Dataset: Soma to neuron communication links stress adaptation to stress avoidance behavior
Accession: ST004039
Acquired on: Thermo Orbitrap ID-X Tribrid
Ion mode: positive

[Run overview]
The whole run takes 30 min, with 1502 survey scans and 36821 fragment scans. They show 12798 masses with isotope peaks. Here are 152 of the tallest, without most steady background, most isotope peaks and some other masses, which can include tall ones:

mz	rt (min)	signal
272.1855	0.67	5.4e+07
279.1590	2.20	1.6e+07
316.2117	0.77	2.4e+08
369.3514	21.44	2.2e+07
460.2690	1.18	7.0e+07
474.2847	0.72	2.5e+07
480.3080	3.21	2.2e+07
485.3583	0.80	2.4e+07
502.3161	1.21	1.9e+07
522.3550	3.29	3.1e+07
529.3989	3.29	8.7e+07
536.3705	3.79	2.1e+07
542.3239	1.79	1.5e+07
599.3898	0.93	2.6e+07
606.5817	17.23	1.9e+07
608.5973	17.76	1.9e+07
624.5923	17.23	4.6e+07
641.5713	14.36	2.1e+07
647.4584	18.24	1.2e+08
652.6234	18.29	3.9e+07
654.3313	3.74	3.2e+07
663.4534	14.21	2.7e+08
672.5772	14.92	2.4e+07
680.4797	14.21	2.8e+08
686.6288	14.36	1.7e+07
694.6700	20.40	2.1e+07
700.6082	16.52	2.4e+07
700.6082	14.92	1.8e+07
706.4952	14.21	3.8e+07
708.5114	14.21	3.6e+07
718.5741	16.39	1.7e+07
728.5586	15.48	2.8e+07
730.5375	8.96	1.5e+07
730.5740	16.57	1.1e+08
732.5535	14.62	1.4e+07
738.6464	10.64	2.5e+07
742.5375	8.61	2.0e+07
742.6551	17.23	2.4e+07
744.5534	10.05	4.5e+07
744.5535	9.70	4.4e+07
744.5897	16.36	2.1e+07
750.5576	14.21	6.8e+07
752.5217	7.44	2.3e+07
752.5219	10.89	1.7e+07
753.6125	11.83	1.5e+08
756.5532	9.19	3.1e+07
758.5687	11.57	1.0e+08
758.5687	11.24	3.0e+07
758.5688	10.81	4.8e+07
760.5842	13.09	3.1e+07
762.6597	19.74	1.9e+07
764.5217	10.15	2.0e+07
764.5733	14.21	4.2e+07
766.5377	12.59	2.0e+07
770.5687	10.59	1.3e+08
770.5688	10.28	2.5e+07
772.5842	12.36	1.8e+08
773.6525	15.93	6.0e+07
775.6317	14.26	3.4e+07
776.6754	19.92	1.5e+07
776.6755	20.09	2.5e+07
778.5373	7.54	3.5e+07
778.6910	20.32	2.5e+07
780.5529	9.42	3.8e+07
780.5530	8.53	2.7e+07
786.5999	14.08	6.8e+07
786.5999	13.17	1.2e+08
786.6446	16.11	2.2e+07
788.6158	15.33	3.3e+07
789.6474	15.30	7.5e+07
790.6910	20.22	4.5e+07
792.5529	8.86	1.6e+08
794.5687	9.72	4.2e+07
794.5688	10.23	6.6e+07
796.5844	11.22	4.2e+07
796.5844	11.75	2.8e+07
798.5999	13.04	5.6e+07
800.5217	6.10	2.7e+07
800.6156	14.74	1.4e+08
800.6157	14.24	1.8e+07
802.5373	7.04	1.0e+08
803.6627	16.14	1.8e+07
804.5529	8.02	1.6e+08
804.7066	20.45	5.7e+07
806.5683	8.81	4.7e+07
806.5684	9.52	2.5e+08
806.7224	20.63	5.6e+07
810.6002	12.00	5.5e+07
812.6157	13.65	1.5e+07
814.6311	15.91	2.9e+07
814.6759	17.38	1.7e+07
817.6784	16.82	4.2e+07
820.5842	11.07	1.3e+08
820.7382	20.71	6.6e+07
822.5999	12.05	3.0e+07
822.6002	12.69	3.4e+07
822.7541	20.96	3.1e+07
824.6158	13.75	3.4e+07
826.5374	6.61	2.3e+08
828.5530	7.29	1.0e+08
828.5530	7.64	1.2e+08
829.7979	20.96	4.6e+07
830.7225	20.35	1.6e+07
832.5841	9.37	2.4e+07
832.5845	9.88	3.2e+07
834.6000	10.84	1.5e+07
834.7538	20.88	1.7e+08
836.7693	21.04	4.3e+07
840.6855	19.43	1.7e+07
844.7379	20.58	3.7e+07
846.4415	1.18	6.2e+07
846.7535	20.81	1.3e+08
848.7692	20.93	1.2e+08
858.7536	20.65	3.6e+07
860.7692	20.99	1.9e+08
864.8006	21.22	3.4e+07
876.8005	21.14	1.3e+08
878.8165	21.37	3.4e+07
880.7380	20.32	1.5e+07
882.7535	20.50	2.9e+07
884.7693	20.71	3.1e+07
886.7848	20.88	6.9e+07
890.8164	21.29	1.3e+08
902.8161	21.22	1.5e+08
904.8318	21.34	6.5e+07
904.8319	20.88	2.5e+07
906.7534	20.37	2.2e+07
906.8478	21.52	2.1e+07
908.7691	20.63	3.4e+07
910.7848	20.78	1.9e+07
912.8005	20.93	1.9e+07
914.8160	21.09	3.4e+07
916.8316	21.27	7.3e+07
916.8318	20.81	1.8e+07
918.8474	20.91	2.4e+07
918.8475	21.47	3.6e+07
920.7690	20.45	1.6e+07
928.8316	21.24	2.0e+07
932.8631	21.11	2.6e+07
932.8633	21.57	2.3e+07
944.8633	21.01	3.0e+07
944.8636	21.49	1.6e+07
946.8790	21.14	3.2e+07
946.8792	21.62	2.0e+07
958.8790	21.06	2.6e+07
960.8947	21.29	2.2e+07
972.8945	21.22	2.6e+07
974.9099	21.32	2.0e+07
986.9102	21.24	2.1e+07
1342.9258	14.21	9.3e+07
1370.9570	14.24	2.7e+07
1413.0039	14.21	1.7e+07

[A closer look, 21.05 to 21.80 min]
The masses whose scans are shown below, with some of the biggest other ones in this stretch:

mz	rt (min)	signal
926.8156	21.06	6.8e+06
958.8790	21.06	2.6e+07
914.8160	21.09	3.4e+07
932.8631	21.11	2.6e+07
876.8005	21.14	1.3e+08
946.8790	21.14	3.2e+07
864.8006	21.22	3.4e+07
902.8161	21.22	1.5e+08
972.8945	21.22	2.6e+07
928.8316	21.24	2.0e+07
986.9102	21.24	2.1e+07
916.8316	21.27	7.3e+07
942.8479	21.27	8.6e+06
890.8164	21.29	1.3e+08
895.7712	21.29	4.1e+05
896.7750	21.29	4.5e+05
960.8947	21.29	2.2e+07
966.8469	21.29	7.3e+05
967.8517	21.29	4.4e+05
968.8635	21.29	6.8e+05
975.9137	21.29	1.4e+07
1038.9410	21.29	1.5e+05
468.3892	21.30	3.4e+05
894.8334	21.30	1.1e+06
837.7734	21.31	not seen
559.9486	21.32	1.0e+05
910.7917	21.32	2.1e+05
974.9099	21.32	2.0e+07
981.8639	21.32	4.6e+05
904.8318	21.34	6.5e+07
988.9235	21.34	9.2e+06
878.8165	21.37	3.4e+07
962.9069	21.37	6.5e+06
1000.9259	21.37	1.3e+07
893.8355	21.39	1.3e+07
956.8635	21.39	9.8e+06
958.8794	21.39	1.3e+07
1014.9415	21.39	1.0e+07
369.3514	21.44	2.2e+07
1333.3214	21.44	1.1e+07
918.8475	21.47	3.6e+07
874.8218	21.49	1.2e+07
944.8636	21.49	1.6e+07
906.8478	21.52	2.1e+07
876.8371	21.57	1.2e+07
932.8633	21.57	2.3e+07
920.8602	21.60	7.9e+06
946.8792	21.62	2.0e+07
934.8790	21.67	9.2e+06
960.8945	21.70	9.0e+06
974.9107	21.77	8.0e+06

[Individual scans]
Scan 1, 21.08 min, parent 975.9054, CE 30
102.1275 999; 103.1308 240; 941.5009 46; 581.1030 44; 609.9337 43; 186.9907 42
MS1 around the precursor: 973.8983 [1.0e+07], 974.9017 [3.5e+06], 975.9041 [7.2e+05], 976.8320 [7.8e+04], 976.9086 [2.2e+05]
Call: The ion is C61H119N2O6+. This ion alone may not settle the call.
Peak assignments: m/z 102.1275 C6H16N+

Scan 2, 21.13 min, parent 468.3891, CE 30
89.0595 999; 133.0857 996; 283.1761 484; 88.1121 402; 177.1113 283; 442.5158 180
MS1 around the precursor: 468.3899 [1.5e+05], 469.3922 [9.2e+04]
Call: Small ions: 133.0857 C6H13O3+, 89.0595 C4H9O2+, 88.1121 C5H14N+. Commonly read as 133.0857 (polyethylene glycol unit), 89.0595 (polyethylene glycol unit), though other structures fit. Formula: undetermined. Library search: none.

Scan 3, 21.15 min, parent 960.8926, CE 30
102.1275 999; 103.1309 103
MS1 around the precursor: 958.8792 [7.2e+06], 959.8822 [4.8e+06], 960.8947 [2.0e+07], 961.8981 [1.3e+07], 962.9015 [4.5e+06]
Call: Tentative composition C61H118NO6+. A better scan would help confirm this.

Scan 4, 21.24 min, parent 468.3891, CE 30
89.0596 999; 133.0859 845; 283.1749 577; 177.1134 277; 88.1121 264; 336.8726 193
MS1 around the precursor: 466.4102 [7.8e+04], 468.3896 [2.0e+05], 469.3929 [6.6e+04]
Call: The ion is C24H54NO7+. Class: Organooxygen compounds.
Peak assignments: m/z 283.1749 C12H27O7+

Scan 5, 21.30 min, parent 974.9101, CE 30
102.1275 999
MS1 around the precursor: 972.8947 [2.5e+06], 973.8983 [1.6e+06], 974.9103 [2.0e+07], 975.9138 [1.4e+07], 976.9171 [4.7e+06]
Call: Tentative composition C62H120NO6+.

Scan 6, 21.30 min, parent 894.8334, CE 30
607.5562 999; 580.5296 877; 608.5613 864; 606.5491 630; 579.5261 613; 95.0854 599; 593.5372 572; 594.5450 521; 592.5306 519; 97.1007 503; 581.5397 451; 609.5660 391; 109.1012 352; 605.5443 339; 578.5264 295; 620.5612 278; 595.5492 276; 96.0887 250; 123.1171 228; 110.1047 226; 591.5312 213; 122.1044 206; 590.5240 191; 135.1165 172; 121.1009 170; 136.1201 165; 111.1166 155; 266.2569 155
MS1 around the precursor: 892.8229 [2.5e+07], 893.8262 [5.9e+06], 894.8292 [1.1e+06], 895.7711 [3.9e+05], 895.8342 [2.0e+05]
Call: Small ions: 135.1165 C10H15+, 123.1171 C9H15+, 121.1009 C9H13+, 111.1166 C8H15+, 109.1012 C8H13+, 97.1007 C7H13+, 95.0854 C7H11+. Formula: undetermined. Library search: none.

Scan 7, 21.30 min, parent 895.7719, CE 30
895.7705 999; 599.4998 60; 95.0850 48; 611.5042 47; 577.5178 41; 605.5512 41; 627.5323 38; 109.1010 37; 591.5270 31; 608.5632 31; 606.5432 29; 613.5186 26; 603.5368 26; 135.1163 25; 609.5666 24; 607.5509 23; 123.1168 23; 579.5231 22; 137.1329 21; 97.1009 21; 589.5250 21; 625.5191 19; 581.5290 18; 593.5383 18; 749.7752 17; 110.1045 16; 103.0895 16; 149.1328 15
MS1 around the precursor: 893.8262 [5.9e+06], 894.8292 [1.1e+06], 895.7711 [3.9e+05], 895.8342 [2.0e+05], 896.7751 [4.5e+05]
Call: Tentative composition C56H104NaO6+.
Peak assignments: m/z 895.7705 C56H104NaO6+ (precursor); m/z 749.7752 C50H101O3+; m/z 613.5186 C40H69O4+; m/z 599.4998 C37H68NaO4+; m/z 581.5290 C40H69O2+; m/z 577.5178 C37H69O4+; m/z 149.1328 C11H17+; m/z 137.1329 C10H17+; m/z 135.1163 C10H15+; m/z 123.1168 C9H15+; m/z 109.1010 C8H13+; m/z 97.1009 C7H13+; m/z 95.0850 C7H11+

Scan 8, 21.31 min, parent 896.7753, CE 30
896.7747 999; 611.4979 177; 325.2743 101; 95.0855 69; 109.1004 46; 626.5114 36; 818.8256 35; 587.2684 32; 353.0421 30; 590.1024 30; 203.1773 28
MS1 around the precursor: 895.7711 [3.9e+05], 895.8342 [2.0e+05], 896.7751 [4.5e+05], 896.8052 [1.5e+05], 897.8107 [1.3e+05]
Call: Tentative composition C56H104NaO6+.

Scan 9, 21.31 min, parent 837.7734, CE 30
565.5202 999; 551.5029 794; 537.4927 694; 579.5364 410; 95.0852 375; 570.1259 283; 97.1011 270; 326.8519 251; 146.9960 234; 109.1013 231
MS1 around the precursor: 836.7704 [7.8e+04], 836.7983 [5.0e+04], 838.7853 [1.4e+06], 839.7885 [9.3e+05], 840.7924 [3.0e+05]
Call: Tentative composition C52H102NO6+. The selected precursor is its M+1 isotope peak.

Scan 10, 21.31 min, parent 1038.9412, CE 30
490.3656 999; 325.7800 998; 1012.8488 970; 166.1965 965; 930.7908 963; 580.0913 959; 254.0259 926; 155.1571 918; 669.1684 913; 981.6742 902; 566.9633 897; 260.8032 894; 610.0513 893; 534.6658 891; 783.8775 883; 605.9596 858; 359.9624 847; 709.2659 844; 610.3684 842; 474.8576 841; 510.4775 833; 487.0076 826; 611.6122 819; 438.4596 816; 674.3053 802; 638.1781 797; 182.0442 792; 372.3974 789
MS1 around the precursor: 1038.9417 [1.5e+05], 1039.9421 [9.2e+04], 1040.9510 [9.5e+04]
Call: Tentative composition C67H124NO6+. Some main peaks are unassigned, so the spectrum may be mixed.

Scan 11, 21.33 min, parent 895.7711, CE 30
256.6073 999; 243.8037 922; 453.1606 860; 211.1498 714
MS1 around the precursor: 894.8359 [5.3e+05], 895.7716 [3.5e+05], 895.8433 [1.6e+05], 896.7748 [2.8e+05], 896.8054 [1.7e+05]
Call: The ion is C56H104NaO6+. A better scan would help confirm this. Some main peaks are unassigned, so the spectrum may be mixed.

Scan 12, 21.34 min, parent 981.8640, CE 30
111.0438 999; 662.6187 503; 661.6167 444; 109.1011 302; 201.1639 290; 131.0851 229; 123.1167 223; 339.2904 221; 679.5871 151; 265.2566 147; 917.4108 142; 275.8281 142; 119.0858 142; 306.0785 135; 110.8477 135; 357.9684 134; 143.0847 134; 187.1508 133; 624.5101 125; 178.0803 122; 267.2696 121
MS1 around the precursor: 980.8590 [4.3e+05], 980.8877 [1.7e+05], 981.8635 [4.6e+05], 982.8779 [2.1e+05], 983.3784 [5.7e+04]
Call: Tentative composition C63H114NO6+. The selected precursor is its M+1 isotope peak.

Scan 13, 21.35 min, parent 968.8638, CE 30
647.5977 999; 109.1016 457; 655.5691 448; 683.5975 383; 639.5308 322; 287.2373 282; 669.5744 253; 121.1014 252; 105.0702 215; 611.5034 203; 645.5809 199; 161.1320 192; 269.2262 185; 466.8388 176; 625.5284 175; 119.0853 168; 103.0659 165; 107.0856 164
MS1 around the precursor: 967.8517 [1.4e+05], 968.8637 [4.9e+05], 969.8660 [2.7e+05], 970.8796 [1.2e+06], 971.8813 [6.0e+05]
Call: [M+NH4]+ of TG 59:5, C62H110O6 (rule-based lipid annotation).
Peak assignments: m/z 683.5975 C45H79O4+; m/z 647.5977 C42H79O4+; m/z 645.5809 C42H77O4+; m/z 611.5034 C40H67O4+; m/z 287.2373 C20H31O+; m/z 269.2262 C20H29+; m/z 161.1320 C12H17+; m/z 121.1014 C9H13+; m/z 119.0853 C9H11+; m/z 109.1016 C8H13+; m/z 107.0856 C8H11+; m/z 105.0702 C8H9+

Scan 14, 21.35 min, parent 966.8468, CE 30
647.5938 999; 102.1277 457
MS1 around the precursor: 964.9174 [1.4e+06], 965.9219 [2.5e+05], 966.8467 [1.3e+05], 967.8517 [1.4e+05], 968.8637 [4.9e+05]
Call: Tentative composition C62H112NO6+. A better scan would help confirm this.

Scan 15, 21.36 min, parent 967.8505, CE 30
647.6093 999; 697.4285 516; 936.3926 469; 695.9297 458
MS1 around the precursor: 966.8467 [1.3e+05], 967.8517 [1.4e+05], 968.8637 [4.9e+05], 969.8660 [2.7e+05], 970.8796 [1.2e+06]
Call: Tentative composition C62H112NO6+. The selected precursor is its M+1 isotope peak.

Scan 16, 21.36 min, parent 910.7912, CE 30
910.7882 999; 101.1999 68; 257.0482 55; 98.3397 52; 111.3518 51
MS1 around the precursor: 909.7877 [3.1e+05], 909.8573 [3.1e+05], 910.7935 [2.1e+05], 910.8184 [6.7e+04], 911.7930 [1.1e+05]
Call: Tentative composition C57H106NaO6+. The selected precursor is its M+1 isotope peak.

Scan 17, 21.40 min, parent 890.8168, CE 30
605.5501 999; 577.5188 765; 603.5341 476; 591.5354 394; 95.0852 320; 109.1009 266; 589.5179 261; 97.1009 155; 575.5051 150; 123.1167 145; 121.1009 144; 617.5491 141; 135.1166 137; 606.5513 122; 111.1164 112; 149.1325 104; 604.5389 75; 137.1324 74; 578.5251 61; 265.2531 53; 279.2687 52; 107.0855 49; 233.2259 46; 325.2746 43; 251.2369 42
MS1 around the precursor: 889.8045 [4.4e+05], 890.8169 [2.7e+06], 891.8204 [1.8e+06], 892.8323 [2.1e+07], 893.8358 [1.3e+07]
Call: Lipid: TG 53:2 (C56H104O6, [M+NH4]+).
Peak assignments: m/z 617.5491 C40H73O4+; m/z 605.5501 C39H73O4+; m/z 603.5341 C39H71O4+; m/z 589.5179 C38H69O4+; m/z 577.5188 C37H69O4+; m/z 251.2369 C17H31O+; m/z 233.2259 C17H29+; m/z 149.1325 C11H17+; m/z 137.1324 C10H17+; m/z 135.1166 C10H15+; m/z 123.1167 C9H15+; m/z 121.1009 C9H13+; m/z 111.1164 C8H15+; m/z 109.1009 C8H13+; m/z 107.0855 C8H11+; m/z 97.1009 C7H13+; m/z 95.0852 C7H11+

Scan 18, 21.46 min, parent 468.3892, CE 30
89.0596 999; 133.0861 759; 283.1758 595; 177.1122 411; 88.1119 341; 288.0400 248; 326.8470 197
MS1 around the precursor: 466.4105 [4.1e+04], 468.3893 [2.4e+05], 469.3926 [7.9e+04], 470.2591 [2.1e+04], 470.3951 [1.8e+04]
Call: The ion is C24H54NO7+. Class: Organooxygen compounds.

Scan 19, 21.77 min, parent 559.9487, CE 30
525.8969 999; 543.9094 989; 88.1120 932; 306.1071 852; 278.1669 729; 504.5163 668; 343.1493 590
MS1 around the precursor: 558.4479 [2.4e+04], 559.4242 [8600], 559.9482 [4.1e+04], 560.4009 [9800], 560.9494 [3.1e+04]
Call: Likely inorganic or metal-containing ion. A better scan would help confirm this.

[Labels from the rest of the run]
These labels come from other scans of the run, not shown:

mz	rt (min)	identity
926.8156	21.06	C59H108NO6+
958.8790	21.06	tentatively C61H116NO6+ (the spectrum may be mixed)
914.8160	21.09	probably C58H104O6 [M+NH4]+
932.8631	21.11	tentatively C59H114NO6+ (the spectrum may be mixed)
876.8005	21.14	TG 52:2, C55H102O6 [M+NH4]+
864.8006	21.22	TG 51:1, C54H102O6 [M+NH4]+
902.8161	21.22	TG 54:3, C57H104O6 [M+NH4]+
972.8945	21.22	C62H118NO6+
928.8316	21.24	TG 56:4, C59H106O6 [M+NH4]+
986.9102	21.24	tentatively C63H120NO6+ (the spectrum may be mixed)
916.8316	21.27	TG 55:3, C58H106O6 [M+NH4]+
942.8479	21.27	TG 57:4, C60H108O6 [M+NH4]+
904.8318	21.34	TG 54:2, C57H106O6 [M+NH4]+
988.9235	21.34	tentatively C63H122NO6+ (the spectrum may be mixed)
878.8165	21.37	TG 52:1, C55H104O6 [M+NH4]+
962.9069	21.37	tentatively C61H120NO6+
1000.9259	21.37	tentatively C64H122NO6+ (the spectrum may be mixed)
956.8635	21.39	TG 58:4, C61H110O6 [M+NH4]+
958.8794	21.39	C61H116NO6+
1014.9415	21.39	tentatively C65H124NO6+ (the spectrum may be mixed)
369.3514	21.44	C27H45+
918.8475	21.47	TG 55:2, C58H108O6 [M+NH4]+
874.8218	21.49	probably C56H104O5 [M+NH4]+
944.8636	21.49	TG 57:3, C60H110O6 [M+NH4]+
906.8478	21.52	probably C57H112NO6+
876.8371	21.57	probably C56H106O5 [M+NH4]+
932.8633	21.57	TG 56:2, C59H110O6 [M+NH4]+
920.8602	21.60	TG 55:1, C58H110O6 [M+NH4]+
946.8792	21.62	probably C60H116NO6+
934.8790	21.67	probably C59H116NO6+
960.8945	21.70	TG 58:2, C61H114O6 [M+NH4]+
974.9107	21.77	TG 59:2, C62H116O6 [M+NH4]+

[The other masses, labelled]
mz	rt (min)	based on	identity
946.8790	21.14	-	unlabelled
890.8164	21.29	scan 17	TG 53:2, C56H104O6 [M+NH4]+
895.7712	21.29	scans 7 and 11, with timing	probably [M+Na]+ of the molecule that gives 890.8164 (TG 53:2)
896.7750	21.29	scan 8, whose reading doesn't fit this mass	unlabelled
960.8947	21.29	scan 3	tentatively C61H118NO6+
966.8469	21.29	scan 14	tentatively C62H112NO6+
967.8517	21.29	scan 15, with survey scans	probably an isotope peak of 966.8469
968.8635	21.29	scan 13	TG 59:5, C62H110O6 [M+NH4]+
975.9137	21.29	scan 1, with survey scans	probably an isotope peak of 974.9099, and not the ion that its scan alone suggests
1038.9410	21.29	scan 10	tentatively C67H124NO6+ (the spectrum may be mixed)
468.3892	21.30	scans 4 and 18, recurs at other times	C24H54NO7+ (perhaps background, or a peak's tail)
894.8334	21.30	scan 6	unlabelled
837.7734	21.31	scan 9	perhaps an isotope peak of C52H102NO6+ (not in the survey scan, so doubtful)
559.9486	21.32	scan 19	probably an inorganic or metal-containing ion
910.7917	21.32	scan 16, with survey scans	probably an isotope peak of 909.7871
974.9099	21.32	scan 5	tentatively C62H120NO6+
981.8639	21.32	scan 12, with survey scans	probably an isotope peak of 980.8605
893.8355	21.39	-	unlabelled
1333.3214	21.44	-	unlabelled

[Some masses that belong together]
- At 21.29 min, 2 masses probably come from one molecule, TG 53:2 (C56H104O6): 890.8164 [M+NH4]+ and 895.7712 [M+Na]+.